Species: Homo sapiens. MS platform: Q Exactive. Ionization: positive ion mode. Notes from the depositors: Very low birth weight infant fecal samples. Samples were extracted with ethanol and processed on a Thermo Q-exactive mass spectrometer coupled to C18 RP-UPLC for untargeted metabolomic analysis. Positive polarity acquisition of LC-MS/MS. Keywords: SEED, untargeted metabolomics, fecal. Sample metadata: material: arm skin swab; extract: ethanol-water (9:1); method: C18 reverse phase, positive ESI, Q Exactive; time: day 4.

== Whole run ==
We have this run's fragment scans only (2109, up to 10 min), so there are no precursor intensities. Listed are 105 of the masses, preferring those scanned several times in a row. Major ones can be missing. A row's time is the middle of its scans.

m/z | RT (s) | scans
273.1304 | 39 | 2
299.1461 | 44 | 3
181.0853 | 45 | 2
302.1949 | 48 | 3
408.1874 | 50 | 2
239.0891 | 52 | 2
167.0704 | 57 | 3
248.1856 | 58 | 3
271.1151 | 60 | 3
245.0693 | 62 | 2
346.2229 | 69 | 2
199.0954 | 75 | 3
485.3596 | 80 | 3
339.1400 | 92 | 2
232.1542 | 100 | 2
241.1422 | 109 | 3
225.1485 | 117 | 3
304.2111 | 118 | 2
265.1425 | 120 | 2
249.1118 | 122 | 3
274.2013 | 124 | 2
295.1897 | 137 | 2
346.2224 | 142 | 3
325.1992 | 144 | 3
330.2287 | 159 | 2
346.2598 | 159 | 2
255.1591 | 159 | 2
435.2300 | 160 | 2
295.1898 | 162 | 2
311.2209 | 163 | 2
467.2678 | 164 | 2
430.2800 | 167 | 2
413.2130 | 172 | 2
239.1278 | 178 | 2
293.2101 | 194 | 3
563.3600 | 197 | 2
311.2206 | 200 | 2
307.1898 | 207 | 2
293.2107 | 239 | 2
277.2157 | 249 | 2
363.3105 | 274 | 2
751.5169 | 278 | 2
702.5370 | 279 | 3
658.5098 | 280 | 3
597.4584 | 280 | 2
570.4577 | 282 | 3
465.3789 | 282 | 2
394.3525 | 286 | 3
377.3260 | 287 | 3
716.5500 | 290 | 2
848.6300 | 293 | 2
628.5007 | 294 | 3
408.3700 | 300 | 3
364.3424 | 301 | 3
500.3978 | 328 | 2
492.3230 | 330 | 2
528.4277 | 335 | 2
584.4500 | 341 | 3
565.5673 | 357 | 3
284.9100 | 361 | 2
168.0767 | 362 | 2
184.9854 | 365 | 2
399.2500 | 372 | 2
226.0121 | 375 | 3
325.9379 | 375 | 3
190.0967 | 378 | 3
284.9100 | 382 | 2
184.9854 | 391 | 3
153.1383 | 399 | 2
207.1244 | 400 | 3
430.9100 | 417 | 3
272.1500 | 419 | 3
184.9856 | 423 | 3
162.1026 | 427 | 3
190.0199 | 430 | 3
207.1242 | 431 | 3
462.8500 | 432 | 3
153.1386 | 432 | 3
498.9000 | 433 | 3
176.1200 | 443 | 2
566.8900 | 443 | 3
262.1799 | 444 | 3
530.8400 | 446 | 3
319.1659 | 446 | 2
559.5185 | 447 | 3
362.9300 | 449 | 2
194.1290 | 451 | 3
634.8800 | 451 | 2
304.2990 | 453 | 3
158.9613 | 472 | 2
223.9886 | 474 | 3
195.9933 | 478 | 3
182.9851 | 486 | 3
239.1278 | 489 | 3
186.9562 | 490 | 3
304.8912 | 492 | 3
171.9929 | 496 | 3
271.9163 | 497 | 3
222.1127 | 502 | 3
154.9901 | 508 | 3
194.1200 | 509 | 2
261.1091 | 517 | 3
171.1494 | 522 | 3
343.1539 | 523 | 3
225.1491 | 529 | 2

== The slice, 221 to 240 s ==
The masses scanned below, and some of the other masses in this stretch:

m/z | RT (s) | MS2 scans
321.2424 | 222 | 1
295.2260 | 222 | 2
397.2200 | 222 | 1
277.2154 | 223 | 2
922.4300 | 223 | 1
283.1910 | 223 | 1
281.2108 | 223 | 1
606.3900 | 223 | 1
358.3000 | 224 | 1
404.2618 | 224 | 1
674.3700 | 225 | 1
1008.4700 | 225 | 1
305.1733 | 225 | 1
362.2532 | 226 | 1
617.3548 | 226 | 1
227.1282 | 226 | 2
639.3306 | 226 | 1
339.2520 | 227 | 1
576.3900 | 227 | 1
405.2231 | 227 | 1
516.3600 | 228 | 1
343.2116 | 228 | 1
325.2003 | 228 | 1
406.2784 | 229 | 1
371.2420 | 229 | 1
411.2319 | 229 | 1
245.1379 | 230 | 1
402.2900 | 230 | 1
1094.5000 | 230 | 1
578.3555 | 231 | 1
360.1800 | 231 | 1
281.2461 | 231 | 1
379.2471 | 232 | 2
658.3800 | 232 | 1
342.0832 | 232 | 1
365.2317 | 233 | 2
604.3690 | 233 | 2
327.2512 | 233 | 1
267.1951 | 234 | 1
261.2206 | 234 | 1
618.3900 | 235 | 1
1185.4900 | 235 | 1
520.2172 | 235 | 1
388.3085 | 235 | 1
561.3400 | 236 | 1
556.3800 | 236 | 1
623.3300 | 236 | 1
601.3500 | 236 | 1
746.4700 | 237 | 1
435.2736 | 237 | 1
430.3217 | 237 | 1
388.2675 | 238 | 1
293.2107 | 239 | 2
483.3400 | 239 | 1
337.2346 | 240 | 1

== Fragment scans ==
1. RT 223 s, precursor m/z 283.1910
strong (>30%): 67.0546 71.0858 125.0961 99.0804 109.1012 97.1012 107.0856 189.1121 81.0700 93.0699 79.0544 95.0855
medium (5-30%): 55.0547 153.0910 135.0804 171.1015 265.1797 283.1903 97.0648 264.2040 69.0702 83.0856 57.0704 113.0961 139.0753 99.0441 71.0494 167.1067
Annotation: A weak lead: FA 16:3;O2, C16H26O4, [M+H]+. (p = 0.54).
Peak assignments:
- 55.0547: C4H7+
- 57.0704: C4H9+
- 67.0546: C5H7+
- 69.0702: C5H9+
- 71.0494: C4H7O+
- 71.0858: C5H11+
- 79.0544: C6H7+
- 81.0700: C6H9+
- 83.0856: C6H11+
- 93.0699: C7H9+
- 95.0855: C7H11+
- 97.0648: C6H9O+
- 97.1012: C7H13+
- 99.0441: C5H7O2+
- 99.0804: C6H11O+
- 107.0856: C8H11+
- 109.1012: C8H13+
- 113.0961: C7H13O+
- 135.0804: C9H11O+
- 139.0753: C8H11O2+
- 153.0910: C9H13O2+
- 167.1067: C10H15O2+
- 171.1015: C9H15O3+
- 189.1121: C9H17O4+ (C7H10 lost)
- 265.1797: C16H25O3+ (H2O lost)
- 283.1903: precursor

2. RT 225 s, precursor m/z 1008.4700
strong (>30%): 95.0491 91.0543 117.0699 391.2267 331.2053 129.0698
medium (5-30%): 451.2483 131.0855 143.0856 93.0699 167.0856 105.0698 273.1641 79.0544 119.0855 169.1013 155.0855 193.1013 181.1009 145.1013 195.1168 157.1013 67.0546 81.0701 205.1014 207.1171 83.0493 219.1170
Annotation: Small ions: 169.1013 C13H13+, 157.1013 C12H13+, 155.0855 C12H11+, 145.1013 C11H13+, 143.0856 C11H11+, 131.0855 C10H11+, 129.0698 C10H9+, 119.0855 C9H11+, 117.0699 C9H9+, 105.0698 C8H9+, 93.0699 C7H9+, 91.0543 C7H7+, 81.0701 C6H9+, 79.0544 C6H7+, 67.0546 C5H7+. Often a marker: 91.0543 (benzyl or tropylium); isomers are possible. No formula scored well. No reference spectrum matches.

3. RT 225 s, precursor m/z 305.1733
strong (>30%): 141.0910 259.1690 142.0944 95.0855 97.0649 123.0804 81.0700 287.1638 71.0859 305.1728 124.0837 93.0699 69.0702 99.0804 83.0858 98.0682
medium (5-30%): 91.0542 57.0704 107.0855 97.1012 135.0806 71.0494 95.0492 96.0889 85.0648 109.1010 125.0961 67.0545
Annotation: Appears at about the same time as scan 1, and together they fit one molecule, C16H26O4, as [M+H]+ there and [M+Na]+ here. The ion is then C16H26NaO4+.
Peak assignments:
- 57.0704: C4H9+
- 67.0545: C5H7+
- 69.0702: C5H9+
- 71.0494: C4H7O+
- 71.0859: C5H11+
- 81.0700: C6H9+
- 83.0858: C6H11+
- 85.0648: C5H9O+
- 91.0542: C7H7+
- 93.0699: C7H9+
- 95.0492: C6H7O+
- 95.0855: C7H11+
- 97.0649: C6H9O+
- 97.1012: C7H13+
- 99.0804: C6H11O+
- 107.0855: C8H11+
- 109.1010: C8H13+
- 135.0806: C9H11O+
- 141.0910: C8H13O2+
- 287.1638: C16H24NaO3+ (H2O lost)
- 305.1728: precursor

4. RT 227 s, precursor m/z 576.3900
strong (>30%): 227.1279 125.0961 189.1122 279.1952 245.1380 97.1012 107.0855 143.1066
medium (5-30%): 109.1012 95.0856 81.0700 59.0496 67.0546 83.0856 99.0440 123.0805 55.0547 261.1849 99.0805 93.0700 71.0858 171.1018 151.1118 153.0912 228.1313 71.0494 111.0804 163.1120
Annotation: Small ions: 109.1012 C8H13+, 107.0855 C8H11+, 97.1012 C7H13+, 95.0856 C7H11+, 93.0700 C7H9+, 83.0856 C6H11+, 81.0700 C6H9+, 71.0858 C5H11+, 67.0546 C5H7+, 59.0496 C3H7O+, 55.0547 C4H7+. Candidate ion formulas, none certain: C33H54NO7+ 0.48. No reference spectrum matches.

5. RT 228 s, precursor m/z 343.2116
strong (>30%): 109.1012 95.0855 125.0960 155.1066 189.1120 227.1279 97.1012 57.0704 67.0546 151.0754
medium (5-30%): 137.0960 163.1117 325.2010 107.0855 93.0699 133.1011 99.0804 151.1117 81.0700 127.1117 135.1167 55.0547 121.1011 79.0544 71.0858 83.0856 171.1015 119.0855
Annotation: Likely formula C18H30O6 ([M+H]+, ion C18H31O6+). (p = 0.85).
Peak assignments:
- 55.0547: C4H7+
- 57.0704: C4H9+
- 67.0546: C5H7+
- 71.0858: C5H11+
- 79.0544: C6H7+
- 81.0700: C6H9+
- 83.0856: C6H11+
- 93.0699: C7H9+
- 95.0855: C7H11+
- 97.1012: C7H13+
- 99.0804: C6H11O+
- 107.0855: C8H11+
- 109.1012: C8H13+
- 119.0855: C9H11+
- 127.1117: C8H15O+
- 133.1011: C10H13+
- 135.1167: C10H15+
- 137.0960: C9H13O+
- 151.0754: C9H11O2+
- 151.1117: C10H15O+
- 155.1066: C9H15O2+
- 163.1117: C11H15O+
- 171.1015: C9H15O3+
- 189.1120: C9H17O4+
- 227.1279: C12H19O4+
- 325.2010: C18H29O5+ (H2O lost)

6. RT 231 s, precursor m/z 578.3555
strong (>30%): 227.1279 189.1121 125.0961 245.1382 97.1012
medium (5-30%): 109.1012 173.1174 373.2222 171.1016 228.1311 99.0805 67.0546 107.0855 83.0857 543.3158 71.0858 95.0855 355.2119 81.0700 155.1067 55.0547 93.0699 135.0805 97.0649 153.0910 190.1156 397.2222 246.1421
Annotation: Small ions: 109.1012 C8H13+, 107.0855 C8H11+, 97.1012 C7H13+, 95.0855 C7H11+, 93.0699 C7H9+, 83.0857 C6H11+, 81.0700 C6H9+, 71.0858 C5H11+, 67.0546 C5H7+, 55.0547 C4H7+. No formula scored well. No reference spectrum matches.

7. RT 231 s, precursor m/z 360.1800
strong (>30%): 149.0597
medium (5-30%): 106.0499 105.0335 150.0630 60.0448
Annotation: Tentative composition C20H26NO5+. (p = 0.53).
Peak assignments:
- 60.0448: C2H6NO+
- 105.0335: C7H5O+
- 106.0499: C3H8NO3+
- 149.0597: C9H9O2+

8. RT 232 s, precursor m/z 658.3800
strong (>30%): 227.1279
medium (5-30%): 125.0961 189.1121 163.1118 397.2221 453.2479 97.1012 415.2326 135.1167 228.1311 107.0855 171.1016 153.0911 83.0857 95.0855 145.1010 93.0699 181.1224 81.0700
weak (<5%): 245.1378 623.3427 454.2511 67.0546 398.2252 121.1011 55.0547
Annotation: Likely formula C33H52O12 ([M+NH4]+, ion C33H56NO12+). A better scan would help confirm this. (p = 0.72).
Peak assignments:
- 55.0547: C4H7+
- 67.0546: C5H7+
- 81.0700: C6H9+
- 83.0857: C6H11+
- 93.0699: C7H9+
- 95.0855: C7H11+
- 97.1012: C7H13+
- 107.0855: C8H11+
- 135.1167: C10H15+
- 145.1010: C11H13+
- 153.0911: C9H13O2+
- 163.1118: C11H15O+
- 171.1016: C9H15O3+
- 181.1224: C11H17O2+
- 189.1121: C9H17O4+
- 227.1279: C12H19O4+
- 245.1378: C12H21O5+
- 397.2221: C21H33O7+
- 415.2326: C21H35O8+
- 453.2479: C24H37O8+
- 623.3427: C33H51O11+ (H2O + NH3 lost)

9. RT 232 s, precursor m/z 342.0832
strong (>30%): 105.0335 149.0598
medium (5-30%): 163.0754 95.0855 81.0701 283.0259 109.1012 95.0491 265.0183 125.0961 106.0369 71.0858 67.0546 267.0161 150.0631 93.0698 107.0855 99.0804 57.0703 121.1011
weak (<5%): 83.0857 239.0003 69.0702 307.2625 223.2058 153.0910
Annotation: Small ions: 109.1012 C8H13+, 107.0855 C8H11+, 95.0855 C7H11+, 93.0698 C7H9+, 81.0701 C6H9+, 71.0858 C5H11+, 67.0546 C5H7+, 57.0703 C4H9+. No formula scored well. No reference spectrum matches.

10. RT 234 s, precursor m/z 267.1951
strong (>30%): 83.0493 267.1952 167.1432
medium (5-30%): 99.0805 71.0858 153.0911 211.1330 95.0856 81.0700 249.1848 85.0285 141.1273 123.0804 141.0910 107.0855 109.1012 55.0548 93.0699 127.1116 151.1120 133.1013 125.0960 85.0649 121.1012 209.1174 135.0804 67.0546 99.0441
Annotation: Tentative composition C16H27O3+. (p = 0.88).
Peak assignments:
- 55.0548: C4H7+
- 67.0546: C5H7+
- 71.0858: C5H11+
- 81.0700: C6H9+
- 83.0493: C5H7O+
- 85.0285: C4H5O2+
- 85.0649: C5H9O+
- 93.0699: C7H9+
- 95.0856: C7H11+
- 99.0441: C5H7O2+
- 99.0805: C6H11O+
- 107.0855: C8H11+
- 109.1012: C8H13+
- 127.1116: C8H15O+
- 133.1013: C10H13+
- 135.0804: C9H11O+
- 141.0910: C8H13O2+
- 141.1273: C9H17O+
- 151.1120: C10H15O+
- 153.0911: C9H13O2+
- 167.1432: C11H19O+
- 209.1174: C12H17O3+ (C4H10 lost)
- 211.1330: C12H19O3+ (C4H8 lost)
- 249.1848: C16H25O2+ (H2O lost)
- 267.1952: precursor

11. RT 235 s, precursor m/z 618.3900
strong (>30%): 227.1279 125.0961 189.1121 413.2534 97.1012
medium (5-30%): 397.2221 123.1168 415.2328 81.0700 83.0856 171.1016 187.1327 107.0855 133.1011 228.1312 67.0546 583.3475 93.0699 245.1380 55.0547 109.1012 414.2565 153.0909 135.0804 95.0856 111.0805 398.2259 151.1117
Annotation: Tentative composition C31H56NO11+.
Peak assignments:
- 55.0547: C4H7+
- 67.0546: C5H7+
- 81.0700: C6H9+
- 83.0856: C6H11+
- 93.0699: C7H9+
- 95.0856: C7H11+
- 97.1012: C7H13+
- 107.0855: C8H11+
- 109.1012: C8H13+
- 111.0805: C7H11O+
- 123.1168: C9H15+
- 133.1011: C10H13+
- 135.0804: C9H11O+
- 151.1117: C10H15O+
- 153.0909: C9H13O2+
- 171.1016: C9H15O3+
- 187.1327: C10H19O3+
- 189.1121: C9H17O4+
- 227.1279: C12H19O4+
- 245.1380: C12H21O5+
- 397.2221: C21H33O7+
- 413.2534: C22H37O7+
- 415.2328: C21H35O8+
- 583.3475: C31H51O10+ (H2O + NH3 lost)

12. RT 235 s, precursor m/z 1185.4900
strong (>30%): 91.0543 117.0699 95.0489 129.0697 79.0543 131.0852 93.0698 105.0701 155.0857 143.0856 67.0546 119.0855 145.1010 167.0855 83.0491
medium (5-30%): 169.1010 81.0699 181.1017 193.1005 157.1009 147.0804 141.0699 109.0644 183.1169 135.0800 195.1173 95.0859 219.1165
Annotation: Small ions: 169.1010 C13H13+, 157.1009 C12H13+, 155.0857 C12H11+, 145.1010 C11H13+, 143.0856 C11H11+, 141.0699 C11H9+, 131.0852 C10H11+, 129.0697 C10H9+, 119.0855 C9H11+, 117.0699 C9H9+, 105.0701 C8H9+, 95.0859 C7H11+, 93.0698 C7H9+, 91.0543 C7H7+, 81.0699 C6H9+, 79.0543 C6H7+, 67.0546 C5H7+. Often a marker: 91.0543 (benzyl or tropylium); isomers are possible. No formula scored well. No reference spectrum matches.

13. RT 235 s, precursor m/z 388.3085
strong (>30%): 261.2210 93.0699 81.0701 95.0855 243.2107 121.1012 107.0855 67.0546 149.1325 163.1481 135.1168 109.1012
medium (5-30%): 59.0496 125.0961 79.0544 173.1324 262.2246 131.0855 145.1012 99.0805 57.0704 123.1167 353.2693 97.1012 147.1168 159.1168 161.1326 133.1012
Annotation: Likely formula C21H38O5 ([M+NH4]+, ion C21H42NO5+). A better scan would help confirm this. (p = 0.77).
Peak assignments:
- 57.0704: C4H9+
- 59.0496: C3H7O+
- 67.0546: C5H7+
- 79.0544: C6H7+
- 81.0701: C6H9+
- 93.0699: C7H9+
- 95.0855: C7H11+
- 97.1012: C7H13+
- 99.0805: C6H11O+
- 107.0855: C8H11+
- 109.1012: C8H13+
- 123.1167: C9H15+
- 131.0855: C10H11+
- 133.1012: C10H13+
- 135.1168: C10H15+
- 145.1012: C11H13+
- 147.1168: C11H15+
- 149.1325: C11H17+
- 159.1168: C12H15+
- 161.1326: C12H17+
- 163.1481: C12H19+
- 173.1324: C13H17+
- 243.2107: C18H27+
- 261.2210: C18H29O+
- 353.2693: C21H37O4+ (H2O + NH3 lost)

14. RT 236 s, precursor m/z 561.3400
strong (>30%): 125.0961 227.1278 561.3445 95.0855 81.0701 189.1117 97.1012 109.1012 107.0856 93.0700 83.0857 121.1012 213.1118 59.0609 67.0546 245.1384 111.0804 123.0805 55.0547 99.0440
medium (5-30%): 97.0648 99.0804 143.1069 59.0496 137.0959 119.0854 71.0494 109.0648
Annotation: Likely formula C30H50O8 ([M+Na]+, ion C30H50NaO8+). A better scan would help confirm this. (p = 0.71).
Peak assignments:
- 55.0547: C4H7+
- 59.0496: C3H7O+
- 67.0546: C5H7+
- 71.0494: C4H7O+
- 81.0701: C6H9+
- 83.0857: C6H11+
- 93.0700: C7H9+
- 95.0855: C7H11+
- 97.0648: C6H9O+
- 97.1012: C7H13+
- 99.0440: C5H7O2+
- 99.0804: C6H11O+
- 107.0856: C8H11+
- 109.0648: C7H9O+
- 109.1012: C8H13+
- 111.0804: C7H11O+
- 119.0854: C9H11+
- 137.0959: C9H13O+
- 143.1069: C8H15O2+
- 189.1117: C9H17O4+
- 213.1118: C11H17O4+
- 227.1278: C12H19O4+
- 245.1384: C12H21O5+
- 561.3445: precursor

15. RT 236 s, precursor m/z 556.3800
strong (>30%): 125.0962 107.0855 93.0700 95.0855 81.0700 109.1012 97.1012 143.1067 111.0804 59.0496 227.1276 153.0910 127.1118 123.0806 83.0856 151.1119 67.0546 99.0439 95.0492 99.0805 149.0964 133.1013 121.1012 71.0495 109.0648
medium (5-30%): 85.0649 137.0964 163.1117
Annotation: Small ions: 133.1013 C10H13+, 109.1012 C8H13+, 107.0855 C8H11+, 97.1012 C7H13+, 95.0855 C7H11+, 93.0700 C7H9+, 83.0856 C6H11+, 81.0700 C6H9+, 67.0546 C5H7+, 59.0496 C3H7O+. Candidate ion formulas, none certain: C30H54NO8+ 0.15; C37H50NO3+ 0.14. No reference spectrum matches.

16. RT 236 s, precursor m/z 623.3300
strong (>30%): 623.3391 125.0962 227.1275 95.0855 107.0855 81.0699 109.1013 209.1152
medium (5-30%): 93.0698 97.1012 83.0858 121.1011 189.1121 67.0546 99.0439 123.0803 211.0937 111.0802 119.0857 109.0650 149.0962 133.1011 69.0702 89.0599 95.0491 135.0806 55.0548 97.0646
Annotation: Small ions: 133.1011 C10H13+, 119.0857 C9H11+, 109.1013 C8H13+, 107.0855 C8H11+, 97.1012 C7H13+, 95.0855 C7H11+, 93.0698 C7H9+, 89.0599 C4H9O2+, 83.0858 C6H11+, 81.0699 C6H9+, 69.0702 C5H9+, 67.0546 C5H7+, 55.0548 C4H7+. Often a marker: 89.0599 (polyethylene glycol unit); isomers are possible. No formula scored well. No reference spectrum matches.

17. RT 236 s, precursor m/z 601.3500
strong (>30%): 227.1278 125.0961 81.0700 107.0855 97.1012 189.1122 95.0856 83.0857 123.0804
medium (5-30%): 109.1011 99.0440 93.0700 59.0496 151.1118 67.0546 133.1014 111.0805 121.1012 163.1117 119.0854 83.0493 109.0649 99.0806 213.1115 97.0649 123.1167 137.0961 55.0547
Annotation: Small ions: 133.1014 C10H13+, 123.1167 C9H15+, 119.0854 C9H11+, 109.1011 C8H13+, 107.0855 C8H11+, 97.1012 C7H13+, 95.0856 C7H11+, 93.0700 C7H9+, 83.0857 C6H11+, 81.0700 C6H9+, 67.0546 C5H7+, 59.0496 C3H7O+, 55.0547 C4H7+. Candidate ion formulas, none certain: C31H54O9P+ 0.18; C38H49O6+ 0.14. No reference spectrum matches.

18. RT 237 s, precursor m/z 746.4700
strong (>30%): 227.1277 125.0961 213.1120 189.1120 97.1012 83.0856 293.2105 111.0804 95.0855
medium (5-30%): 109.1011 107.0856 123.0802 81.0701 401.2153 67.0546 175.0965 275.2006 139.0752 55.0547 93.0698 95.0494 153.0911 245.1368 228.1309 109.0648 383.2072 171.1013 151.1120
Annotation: Small ions: 109.1011 C8H13+, 107.0856 C8H11+, 97.1012 C7H13+, 95.0855 C7H11+, 93.0698 C7H9+, 83.0856 C6H11+, 81.0701 C6H9+, 67.0546 C5H7+, 55.0547 C4H7+. Candidate ion formulas, none certain: C38H68NO13+ 0.12. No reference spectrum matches.

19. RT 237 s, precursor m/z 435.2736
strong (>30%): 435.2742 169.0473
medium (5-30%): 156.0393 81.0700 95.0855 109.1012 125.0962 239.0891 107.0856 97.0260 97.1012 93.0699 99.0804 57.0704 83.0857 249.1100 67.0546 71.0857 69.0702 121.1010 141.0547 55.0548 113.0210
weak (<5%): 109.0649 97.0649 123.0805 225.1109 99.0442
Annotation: Tentative composition C23H40NaO6+. This ion alone may not settle the call. (p = 0.72).
Peak assignments:
- 55.0548: C4H7+
- 57.0704: C4H9+
- 67.0546: C5H7+
- 69.0702: C5H9+
- 71.0857: C5H11+
- 81.0700: C6H9+
- 83.0857: C6H11+
- 93.0699: C7H9+
- 95.0855: C7H11+
- 97.0260: C3H6NaO2+
- 97.0649: C6H9O+
- 97.1012: C7H13+
- 99.0442: C5H7O2+
- 99.0804: C6H11O+
- 107.0856: C8H11+
- 109.0649: C7H9O+
- 109.1012: C8H13+
- 113.0210: C3H6NaO3+
- 141.0547: C7H9O3+
- 169.0473: C6H10NaO4+
- 239.0891: C10H16NaO5+
- 249.1100: C12H18NaO4+
- 435.2742: precursor

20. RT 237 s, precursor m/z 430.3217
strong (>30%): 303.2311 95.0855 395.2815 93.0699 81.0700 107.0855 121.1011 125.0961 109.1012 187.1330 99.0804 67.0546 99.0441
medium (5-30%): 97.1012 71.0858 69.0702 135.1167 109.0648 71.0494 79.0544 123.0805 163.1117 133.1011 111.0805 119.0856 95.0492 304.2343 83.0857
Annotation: Small ions: 135.1167 C10H15+, 133.1011 C10H13+, 119.0856 C9H11+, 109.1012 C8H13+, 107.0855 C8H11+, 97.1012 C7H13+, 95.0855 C7H11+, 93.0699 C7H9+, 83.0857 C6H11+, 81.0700 C6H9+, 79.0544 C6H7+, 71.0858 C5H11+, 69.0702 C5H9+, 67.0546 C5H7+. No formula scored well. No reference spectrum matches.

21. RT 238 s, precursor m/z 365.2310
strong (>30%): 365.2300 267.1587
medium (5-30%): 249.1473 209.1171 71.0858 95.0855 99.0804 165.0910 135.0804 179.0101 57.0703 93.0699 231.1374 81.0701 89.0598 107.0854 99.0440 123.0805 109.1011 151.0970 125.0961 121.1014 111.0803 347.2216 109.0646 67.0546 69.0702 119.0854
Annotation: Tentative composition C21H33O5+. A better scan would help confirm this. (p = 0.86).
Peak assignments:
- 57.0703: C4H9+
- 67.0546: C5H7+
- 69.0702: C5H9+
- 71.0858: C5H11+
- 81.0701: C6H9+
- 93.0699: C7H9+
- 95.0855: C7H11+
- 99.0440: C5H7O2+
- 99.0804: C6H11O+
- 107.0854: C8H11+
- 109.0646: C7H9O+
- 109.1011: C8H13+
- 111.0803: C7H11O+
- 119.0854: C9H11+
- 135.0804: C9H11O+
- 151.0970: C6H15O4+
- 165.0910: C10H13O2+
- 209.1171: C12H17O3+
- 231.1374: C15H19O2+
- 249.1473: C15H21O3+
- 267.1587: C15H23O4+ (C6H10O lost)
- 347.2216: C21H31O4+ (H2O lost)
- 365.2300: precursor

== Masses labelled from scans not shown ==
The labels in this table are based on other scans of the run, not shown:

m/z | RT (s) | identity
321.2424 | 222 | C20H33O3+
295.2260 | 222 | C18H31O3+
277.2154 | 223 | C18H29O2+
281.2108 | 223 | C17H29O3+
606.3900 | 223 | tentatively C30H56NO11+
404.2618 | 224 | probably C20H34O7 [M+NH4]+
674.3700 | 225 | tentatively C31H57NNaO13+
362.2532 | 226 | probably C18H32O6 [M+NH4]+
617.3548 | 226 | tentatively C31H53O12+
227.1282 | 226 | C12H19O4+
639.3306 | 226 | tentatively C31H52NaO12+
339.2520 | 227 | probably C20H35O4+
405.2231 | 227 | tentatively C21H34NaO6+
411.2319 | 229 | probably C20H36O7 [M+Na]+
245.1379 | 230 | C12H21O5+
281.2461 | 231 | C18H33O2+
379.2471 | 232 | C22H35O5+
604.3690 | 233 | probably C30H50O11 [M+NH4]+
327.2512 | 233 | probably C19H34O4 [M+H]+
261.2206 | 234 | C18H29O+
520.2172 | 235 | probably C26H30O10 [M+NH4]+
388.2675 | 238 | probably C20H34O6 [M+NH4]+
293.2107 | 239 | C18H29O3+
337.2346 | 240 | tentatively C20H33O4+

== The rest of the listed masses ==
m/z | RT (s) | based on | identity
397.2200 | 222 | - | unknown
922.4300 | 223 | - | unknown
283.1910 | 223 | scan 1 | tentatively FA 16:3;O2, C16H26O4 [M+H]+
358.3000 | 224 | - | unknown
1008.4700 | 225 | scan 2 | unknown
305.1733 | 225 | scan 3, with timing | probably [M+Na]+ of the molecule that gives 283.1910 (tentatively FA 16:3;O2)
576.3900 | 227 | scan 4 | unknown
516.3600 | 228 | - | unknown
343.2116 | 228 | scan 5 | probably C18H30O6 [M+H]+
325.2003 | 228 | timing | probably [M+H-H2O]+ of the molecule that gives 343.2116 (C18H30O6)
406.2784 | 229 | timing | probably [M+NH4]+ of the molecule that gives 411.2319 (C20H36O7)
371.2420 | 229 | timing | probably [M+H-H2O]+ of the molecule that gives 411.2319 (C20H36O7)
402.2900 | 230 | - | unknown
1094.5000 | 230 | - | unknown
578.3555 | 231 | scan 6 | unknown
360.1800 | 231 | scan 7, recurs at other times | tentatively C20H26NO5+ (perhaps background, or a peak's tail)
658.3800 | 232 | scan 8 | probably C33H52O12 [M+NH4]+
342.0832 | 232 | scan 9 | unknown
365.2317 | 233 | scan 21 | tentatively C21H33O5+
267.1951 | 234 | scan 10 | tentatively C16H27O3+
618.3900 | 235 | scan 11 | tentatively C31H56NO11+
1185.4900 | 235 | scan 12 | unknown
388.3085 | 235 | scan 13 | probably C21H38O5 [M+NH4]+
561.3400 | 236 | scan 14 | probably C30H50O8 [M+Na]+
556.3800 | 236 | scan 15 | unknown
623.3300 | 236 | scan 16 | unknown
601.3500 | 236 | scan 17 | unknown
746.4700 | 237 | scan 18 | unknown
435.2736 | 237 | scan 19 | tentatively C23H40NaO6+
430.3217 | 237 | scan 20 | unknown
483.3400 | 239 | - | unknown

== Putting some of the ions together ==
- At 223 s, 2 masses probably come from one molecule, tentatively FA 16:3;O2 (C16H26O4): 283.1910 [M+H]+ and 305.1733 [M+Na]+.
- At 228 s, 2 masses probably come from one molecule, C18H30O6: 343.2116 [M+H]+ and 325.2003 [M+H-H2O]+.
- At 229 s, 3 masses probably come from one molecule, C20H36O7: 411.2319 [M+Na]+, 406.2784 [M+NH4]+ and 371.2420 [M+H-H2O]+.